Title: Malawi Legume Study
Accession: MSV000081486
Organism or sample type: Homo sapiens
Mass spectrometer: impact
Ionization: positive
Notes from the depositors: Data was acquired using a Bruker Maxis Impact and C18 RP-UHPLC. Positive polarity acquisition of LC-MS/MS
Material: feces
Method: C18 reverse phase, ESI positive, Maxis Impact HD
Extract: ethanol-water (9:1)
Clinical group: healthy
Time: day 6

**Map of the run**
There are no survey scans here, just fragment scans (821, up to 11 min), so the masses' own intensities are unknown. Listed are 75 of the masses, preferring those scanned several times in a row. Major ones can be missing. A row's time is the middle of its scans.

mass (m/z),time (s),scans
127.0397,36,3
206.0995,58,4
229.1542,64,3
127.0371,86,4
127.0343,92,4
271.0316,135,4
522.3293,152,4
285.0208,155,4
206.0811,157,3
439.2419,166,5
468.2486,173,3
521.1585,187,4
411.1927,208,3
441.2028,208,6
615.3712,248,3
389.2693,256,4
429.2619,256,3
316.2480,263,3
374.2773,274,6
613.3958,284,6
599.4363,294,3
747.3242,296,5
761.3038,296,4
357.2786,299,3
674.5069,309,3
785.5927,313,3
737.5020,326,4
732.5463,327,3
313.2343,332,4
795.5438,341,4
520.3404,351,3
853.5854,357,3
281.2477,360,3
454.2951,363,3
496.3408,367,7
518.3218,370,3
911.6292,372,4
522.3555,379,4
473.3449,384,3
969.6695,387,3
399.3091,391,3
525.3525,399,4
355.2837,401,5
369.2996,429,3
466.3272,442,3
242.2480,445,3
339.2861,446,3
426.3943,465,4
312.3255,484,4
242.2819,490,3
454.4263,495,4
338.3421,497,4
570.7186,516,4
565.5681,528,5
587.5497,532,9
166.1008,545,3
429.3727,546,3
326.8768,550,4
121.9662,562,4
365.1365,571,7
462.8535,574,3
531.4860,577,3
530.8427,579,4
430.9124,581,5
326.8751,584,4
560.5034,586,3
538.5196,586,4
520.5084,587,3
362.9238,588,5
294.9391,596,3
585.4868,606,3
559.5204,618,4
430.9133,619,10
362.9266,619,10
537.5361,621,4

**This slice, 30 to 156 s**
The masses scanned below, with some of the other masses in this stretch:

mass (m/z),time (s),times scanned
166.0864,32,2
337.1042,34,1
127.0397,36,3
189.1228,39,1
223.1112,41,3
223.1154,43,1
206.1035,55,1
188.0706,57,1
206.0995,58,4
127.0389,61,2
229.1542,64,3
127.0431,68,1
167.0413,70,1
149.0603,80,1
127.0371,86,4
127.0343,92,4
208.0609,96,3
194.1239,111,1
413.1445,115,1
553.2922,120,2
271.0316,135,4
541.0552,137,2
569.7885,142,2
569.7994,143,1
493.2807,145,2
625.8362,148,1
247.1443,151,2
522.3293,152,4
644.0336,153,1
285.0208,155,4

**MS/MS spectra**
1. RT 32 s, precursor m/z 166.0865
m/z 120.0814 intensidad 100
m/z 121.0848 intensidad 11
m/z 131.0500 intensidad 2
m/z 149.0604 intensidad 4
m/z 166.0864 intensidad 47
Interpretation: C9H11NO2, seen as [M+H]+; assigned to Phenylalanine, NC(Cc1ccccc1)C(=O)O.
Candidates for C9H11NO2 [M+H]+, with the chance of each:
- Phenylalanine, NC(Cc1ccccc1)C(=O)O (0.93)
- none of these (0.07)
Assigned peaks:
- 120.0814: C8H10N+ phenylalanine immonium
- 149.0604: C9H9O2+ (loss of NH3)
- 166.0864: C9H12NO2+ (precursor)

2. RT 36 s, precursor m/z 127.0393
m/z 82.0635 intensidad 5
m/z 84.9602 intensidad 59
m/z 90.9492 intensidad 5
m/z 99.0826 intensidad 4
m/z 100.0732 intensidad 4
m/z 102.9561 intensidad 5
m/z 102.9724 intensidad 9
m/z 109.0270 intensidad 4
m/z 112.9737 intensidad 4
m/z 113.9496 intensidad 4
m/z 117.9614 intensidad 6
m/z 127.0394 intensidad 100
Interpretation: Ion formula probably C6H7O3+. A better scan would help confirm this.

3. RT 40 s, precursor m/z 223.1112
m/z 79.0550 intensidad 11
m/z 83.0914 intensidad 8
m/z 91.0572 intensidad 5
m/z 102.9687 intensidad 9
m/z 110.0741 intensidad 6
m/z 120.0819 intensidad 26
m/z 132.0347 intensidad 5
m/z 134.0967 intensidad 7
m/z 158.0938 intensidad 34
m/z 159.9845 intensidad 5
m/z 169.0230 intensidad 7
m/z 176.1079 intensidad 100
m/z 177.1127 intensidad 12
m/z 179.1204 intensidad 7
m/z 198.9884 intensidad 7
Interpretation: Ion formula probably C8H19N2O3S+. Another ion of the same compound would help confirm this.

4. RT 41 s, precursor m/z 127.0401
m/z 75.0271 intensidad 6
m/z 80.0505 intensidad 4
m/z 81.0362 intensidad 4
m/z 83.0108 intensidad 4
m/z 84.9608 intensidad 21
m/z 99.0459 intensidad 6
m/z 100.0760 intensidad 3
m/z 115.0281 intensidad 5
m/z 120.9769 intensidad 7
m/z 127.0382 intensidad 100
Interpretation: Reads as inorganic or metal-containing ion. A better scan would help confirm this.

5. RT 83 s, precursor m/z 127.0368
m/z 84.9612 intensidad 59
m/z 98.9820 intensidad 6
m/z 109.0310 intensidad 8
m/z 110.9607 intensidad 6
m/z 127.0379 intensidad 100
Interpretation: Reads as inorganic or metal-containing ion. A better scan would help confirm this.

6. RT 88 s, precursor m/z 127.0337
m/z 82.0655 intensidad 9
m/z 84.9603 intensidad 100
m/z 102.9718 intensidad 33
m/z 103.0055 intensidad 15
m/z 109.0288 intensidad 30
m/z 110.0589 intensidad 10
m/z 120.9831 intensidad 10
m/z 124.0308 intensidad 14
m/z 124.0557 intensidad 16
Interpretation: No annotation.

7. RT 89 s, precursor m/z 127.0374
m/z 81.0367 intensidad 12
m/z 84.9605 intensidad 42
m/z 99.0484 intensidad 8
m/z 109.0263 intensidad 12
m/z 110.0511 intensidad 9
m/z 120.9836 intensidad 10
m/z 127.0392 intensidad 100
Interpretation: Reads as inorganic or metal-containing ion. A better scan would help confirm this.

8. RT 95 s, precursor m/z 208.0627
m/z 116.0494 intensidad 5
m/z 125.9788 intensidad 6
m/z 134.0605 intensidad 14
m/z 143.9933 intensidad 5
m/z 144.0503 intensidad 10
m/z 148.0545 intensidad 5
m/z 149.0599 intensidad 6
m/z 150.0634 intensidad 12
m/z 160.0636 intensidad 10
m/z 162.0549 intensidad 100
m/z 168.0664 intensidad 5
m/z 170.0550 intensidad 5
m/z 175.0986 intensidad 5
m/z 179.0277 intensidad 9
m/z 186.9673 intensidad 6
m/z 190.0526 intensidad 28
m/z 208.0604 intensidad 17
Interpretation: Precursor loses H2O to 190.0526. Low-mass fragments fit 116.0494 C8H6N+.

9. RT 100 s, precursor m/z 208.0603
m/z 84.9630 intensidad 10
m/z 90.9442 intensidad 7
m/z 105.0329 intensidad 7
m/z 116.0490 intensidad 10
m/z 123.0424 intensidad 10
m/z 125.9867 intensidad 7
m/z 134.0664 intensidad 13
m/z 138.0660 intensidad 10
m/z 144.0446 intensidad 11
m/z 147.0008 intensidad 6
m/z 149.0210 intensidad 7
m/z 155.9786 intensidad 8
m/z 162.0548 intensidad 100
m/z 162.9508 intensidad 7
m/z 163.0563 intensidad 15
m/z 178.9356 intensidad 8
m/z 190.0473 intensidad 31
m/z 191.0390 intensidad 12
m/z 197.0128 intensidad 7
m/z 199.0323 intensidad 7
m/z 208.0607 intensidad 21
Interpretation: Ion C10H10NO4+, likely [M+H]+ of C10H9NO4; structure open. A better scan would help confirm this.
Candidates for C10H9NO4 [M+H]+, with the chance of each:
- JS-1, O=C(O)C1Cc2cc(O)c(O)cc2C=N1 (0.12)
- 6,8-dihydroxy-3,4-dihydroisoquinoline-3-carboxylic acid, O=C(O)C1Cc2cc(O)cc(O)c2C=N1 (0.04)
- none of these (0.84)
Assigned peaks:
- 105.0329: C7H5O+ (loss of C3H5NO3)
- 116.0490: C8H6N+ (loss of C2H4O4)
- 144.0446: C9H6NO+ (loss of CH2O2 + H2O)
- 162.0548: C9H8NO2+ (loss of CH2O2)
- 208.0607: C10H10NO4+ (precursor)

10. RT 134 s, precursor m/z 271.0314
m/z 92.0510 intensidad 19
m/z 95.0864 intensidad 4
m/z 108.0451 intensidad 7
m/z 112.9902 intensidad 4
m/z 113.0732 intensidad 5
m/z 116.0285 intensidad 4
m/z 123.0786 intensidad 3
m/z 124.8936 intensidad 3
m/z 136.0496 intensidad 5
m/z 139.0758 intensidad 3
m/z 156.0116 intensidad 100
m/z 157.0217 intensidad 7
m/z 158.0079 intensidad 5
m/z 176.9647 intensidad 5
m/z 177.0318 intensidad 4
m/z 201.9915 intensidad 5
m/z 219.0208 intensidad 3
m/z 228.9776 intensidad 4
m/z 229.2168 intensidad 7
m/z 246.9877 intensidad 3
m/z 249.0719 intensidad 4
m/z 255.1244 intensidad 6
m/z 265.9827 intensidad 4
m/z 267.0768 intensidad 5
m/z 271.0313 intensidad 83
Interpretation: [M+H]+ of C9H10N4O2S2; best candidate, uncertain: sulfamethizole, Cc1nnc(NS(=O)(=O)c2ccc(N)cc2)s1. Class: Benzene and substituted derivatives. A better scan would help confirm this.
Candidates for C9H10N4O2S2 [M+H]+, with the chance of each:
- sulfamethizole, Cc1nnc(NS(=O)(=O)c2ccc(N)cc2)s1 (0.62)
- none of these (0.38)
Assigned peaks:
- 95.0864: C7H11+ (loss of C2N4O2S2)
- 108.0451: C6H6NO+ (loss of C3H5N3OS2)
- 156.0116: C6H6NO2S+ (loss of C3H5N3S)
- 271.0313: C9H11N4O2S2+ (precursor)

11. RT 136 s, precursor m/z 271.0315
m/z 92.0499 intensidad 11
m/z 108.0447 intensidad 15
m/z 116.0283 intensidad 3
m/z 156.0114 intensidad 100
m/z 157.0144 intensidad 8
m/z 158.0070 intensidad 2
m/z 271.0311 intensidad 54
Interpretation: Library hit: sulfamethizole; C9H10N4O2S2; [M+H]+; Cc1nnc(NS(=O)(=O)c2ccc(N)cc2)s1. Regioisomers cannot be ruled out by MS2.
Assigned peaks:
- 92.0499: C6H6N+ (loss of C3H5N3O2S2)
- 108.0447: C6H6NO+ (loss of C3H5N3OS2)
- 116.0283: C3H6N3S+ (loss of C6H5NO2S)
- 156.0114: C6H6NO2S+ (loss of C3H5N3S)
- 271.0311: C9H11N4O2S2+ (precursor)

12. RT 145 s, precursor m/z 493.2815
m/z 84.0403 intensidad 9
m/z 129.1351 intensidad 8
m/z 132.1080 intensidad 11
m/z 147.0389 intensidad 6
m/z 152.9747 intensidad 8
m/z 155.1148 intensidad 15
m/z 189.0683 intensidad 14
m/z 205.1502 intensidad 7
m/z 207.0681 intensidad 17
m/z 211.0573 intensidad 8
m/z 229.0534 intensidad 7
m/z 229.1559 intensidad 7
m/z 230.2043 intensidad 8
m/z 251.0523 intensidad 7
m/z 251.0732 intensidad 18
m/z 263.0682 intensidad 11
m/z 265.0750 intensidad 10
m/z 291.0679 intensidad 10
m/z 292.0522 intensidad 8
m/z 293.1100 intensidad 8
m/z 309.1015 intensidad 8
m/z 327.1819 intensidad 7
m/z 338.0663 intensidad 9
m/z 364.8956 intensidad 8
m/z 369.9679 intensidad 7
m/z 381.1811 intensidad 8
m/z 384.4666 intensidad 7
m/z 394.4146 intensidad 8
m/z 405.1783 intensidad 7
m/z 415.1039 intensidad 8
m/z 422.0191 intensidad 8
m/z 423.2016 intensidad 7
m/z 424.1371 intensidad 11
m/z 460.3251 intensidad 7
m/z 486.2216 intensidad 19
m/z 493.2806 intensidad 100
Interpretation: The ion is C28H37N4O4+. A better scan would help confirm this.

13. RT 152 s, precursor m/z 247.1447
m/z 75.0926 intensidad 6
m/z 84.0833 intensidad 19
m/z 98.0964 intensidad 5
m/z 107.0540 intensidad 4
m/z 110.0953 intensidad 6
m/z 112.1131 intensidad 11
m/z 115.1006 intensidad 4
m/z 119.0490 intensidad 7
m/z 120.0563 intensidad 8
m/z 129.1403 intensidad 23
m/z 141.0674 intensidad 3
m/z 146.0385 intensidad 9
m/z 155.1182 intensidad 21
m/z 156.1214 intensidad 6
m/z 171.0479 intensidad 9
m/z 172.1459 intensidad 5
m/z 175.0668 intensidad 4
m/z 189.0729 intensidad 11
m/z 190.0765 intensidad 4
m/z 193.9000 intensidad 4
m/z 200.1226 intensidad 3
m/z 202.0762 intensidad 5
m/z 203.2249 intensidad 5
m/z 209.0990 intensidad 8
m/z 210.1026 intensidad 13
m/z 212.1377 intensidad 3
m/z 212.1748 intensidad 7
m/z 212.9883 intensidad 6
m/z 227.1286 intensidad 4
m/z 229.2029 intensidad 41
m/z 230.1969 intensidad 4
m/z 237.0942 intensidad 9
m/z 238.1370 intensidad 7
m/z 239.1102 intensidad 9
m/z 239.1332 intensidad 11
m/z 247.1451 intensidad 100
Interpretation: Ion formula probably C14H19N2O2+. A better scan would help confirm this.

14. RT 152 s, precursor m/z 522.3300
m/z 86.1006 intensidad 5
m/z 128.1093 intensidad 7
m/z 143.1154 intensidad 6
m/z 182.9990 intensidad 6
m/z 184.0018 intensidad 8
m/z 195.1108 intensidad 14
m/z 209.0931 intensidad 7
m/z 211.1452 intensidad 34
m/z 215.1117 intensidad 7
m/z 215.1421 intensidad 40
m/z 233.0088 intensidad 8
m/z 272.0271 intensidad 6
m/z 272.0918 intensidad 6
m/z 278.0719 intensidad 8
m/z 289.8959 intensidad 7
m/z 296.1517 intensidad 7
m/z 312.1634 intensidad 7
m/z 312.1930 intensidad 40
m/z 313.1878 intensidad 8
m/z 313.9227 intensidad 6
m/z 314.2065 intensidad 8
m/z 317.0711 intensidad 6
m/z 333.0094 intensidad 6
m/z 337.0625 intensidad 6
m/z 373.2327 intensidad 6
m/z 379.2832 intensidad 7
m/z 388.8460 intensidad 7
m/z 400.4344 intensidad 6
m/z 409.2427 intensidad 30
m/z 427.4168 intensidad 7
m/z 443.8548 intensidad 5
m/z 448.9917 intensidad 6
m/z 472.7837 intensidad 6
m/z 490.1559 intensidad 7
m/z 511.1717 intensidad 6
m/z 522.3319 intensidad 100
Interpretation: Ion formula probably C26H44N5O6+. A better scan would help confirm this.

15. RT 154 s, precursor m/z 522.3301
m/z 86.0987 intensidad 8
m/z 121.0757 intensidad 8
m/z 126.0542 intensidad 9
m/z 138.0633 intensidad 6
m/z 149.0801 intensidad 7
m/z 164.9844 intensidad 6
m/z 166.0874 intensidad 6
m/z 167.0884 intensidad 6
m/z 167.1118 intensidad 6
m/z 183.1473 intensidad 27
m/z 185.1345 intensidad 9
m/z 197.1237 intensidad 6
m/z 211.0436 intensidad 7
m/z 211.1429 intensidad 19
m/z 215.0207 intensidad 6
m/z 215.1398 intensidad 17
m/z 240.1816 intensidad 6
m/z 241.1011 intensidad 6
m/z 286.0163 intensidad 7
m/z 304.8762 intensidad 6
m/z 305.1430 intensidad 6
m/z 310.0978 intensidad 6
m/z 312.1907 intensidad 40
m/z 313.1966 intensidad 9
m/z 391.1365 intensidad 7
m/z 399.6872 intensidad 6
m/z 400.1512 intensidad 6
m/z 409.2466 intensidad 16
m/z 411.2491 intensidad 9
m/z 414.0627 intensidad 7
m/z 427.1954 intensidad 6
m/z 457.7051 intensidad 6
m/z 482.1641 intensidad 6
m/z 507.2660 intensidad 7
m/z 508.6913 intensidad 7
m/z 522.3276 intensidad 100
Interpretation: Ion formula probably C26H44N5O6+. A better scan would help confirm this.

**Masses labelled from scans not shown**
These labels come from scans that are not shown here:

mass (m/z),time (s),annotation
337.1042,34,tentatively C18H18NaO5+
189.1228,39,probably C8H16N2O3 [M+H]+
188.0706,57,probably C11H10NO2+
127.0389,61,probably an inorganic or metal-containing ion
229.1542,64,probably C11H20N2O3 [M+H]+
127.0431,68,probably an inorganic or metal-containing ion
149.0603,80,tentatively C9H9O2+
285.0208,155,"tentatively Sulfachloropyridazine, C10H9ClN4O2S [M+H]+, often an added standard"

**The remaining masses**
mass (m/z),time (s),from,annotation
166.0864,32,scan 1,"Phenylalanine, C9H11NO2 [M+H]+"
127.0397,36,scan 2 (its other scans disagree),tentatively C6H7O3+
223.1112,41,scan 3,tentatively C8H19N2O3S+
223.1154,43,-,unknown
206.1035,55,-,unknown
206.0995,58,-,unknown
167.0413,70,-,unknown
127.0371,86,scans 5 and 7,probably an inorganic or metal-containing ion
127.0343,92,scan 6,unknown
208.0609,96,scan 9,probably C10H9NO4 [M+H]+
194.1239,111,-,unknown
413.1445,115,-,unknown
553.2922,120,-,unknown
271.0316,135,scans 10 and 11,"putatively sulfamethizole, C9H10N4O2S2 [M+H]+, often an added standard"
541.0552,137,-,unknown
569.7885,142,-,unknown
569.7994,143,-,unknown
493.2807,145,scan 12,probably C28H37N4O4+
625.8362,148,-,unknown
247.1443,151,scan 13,tentatively C14H19N2O2+
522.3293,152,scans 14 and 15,tentatively C26H44N5O6+
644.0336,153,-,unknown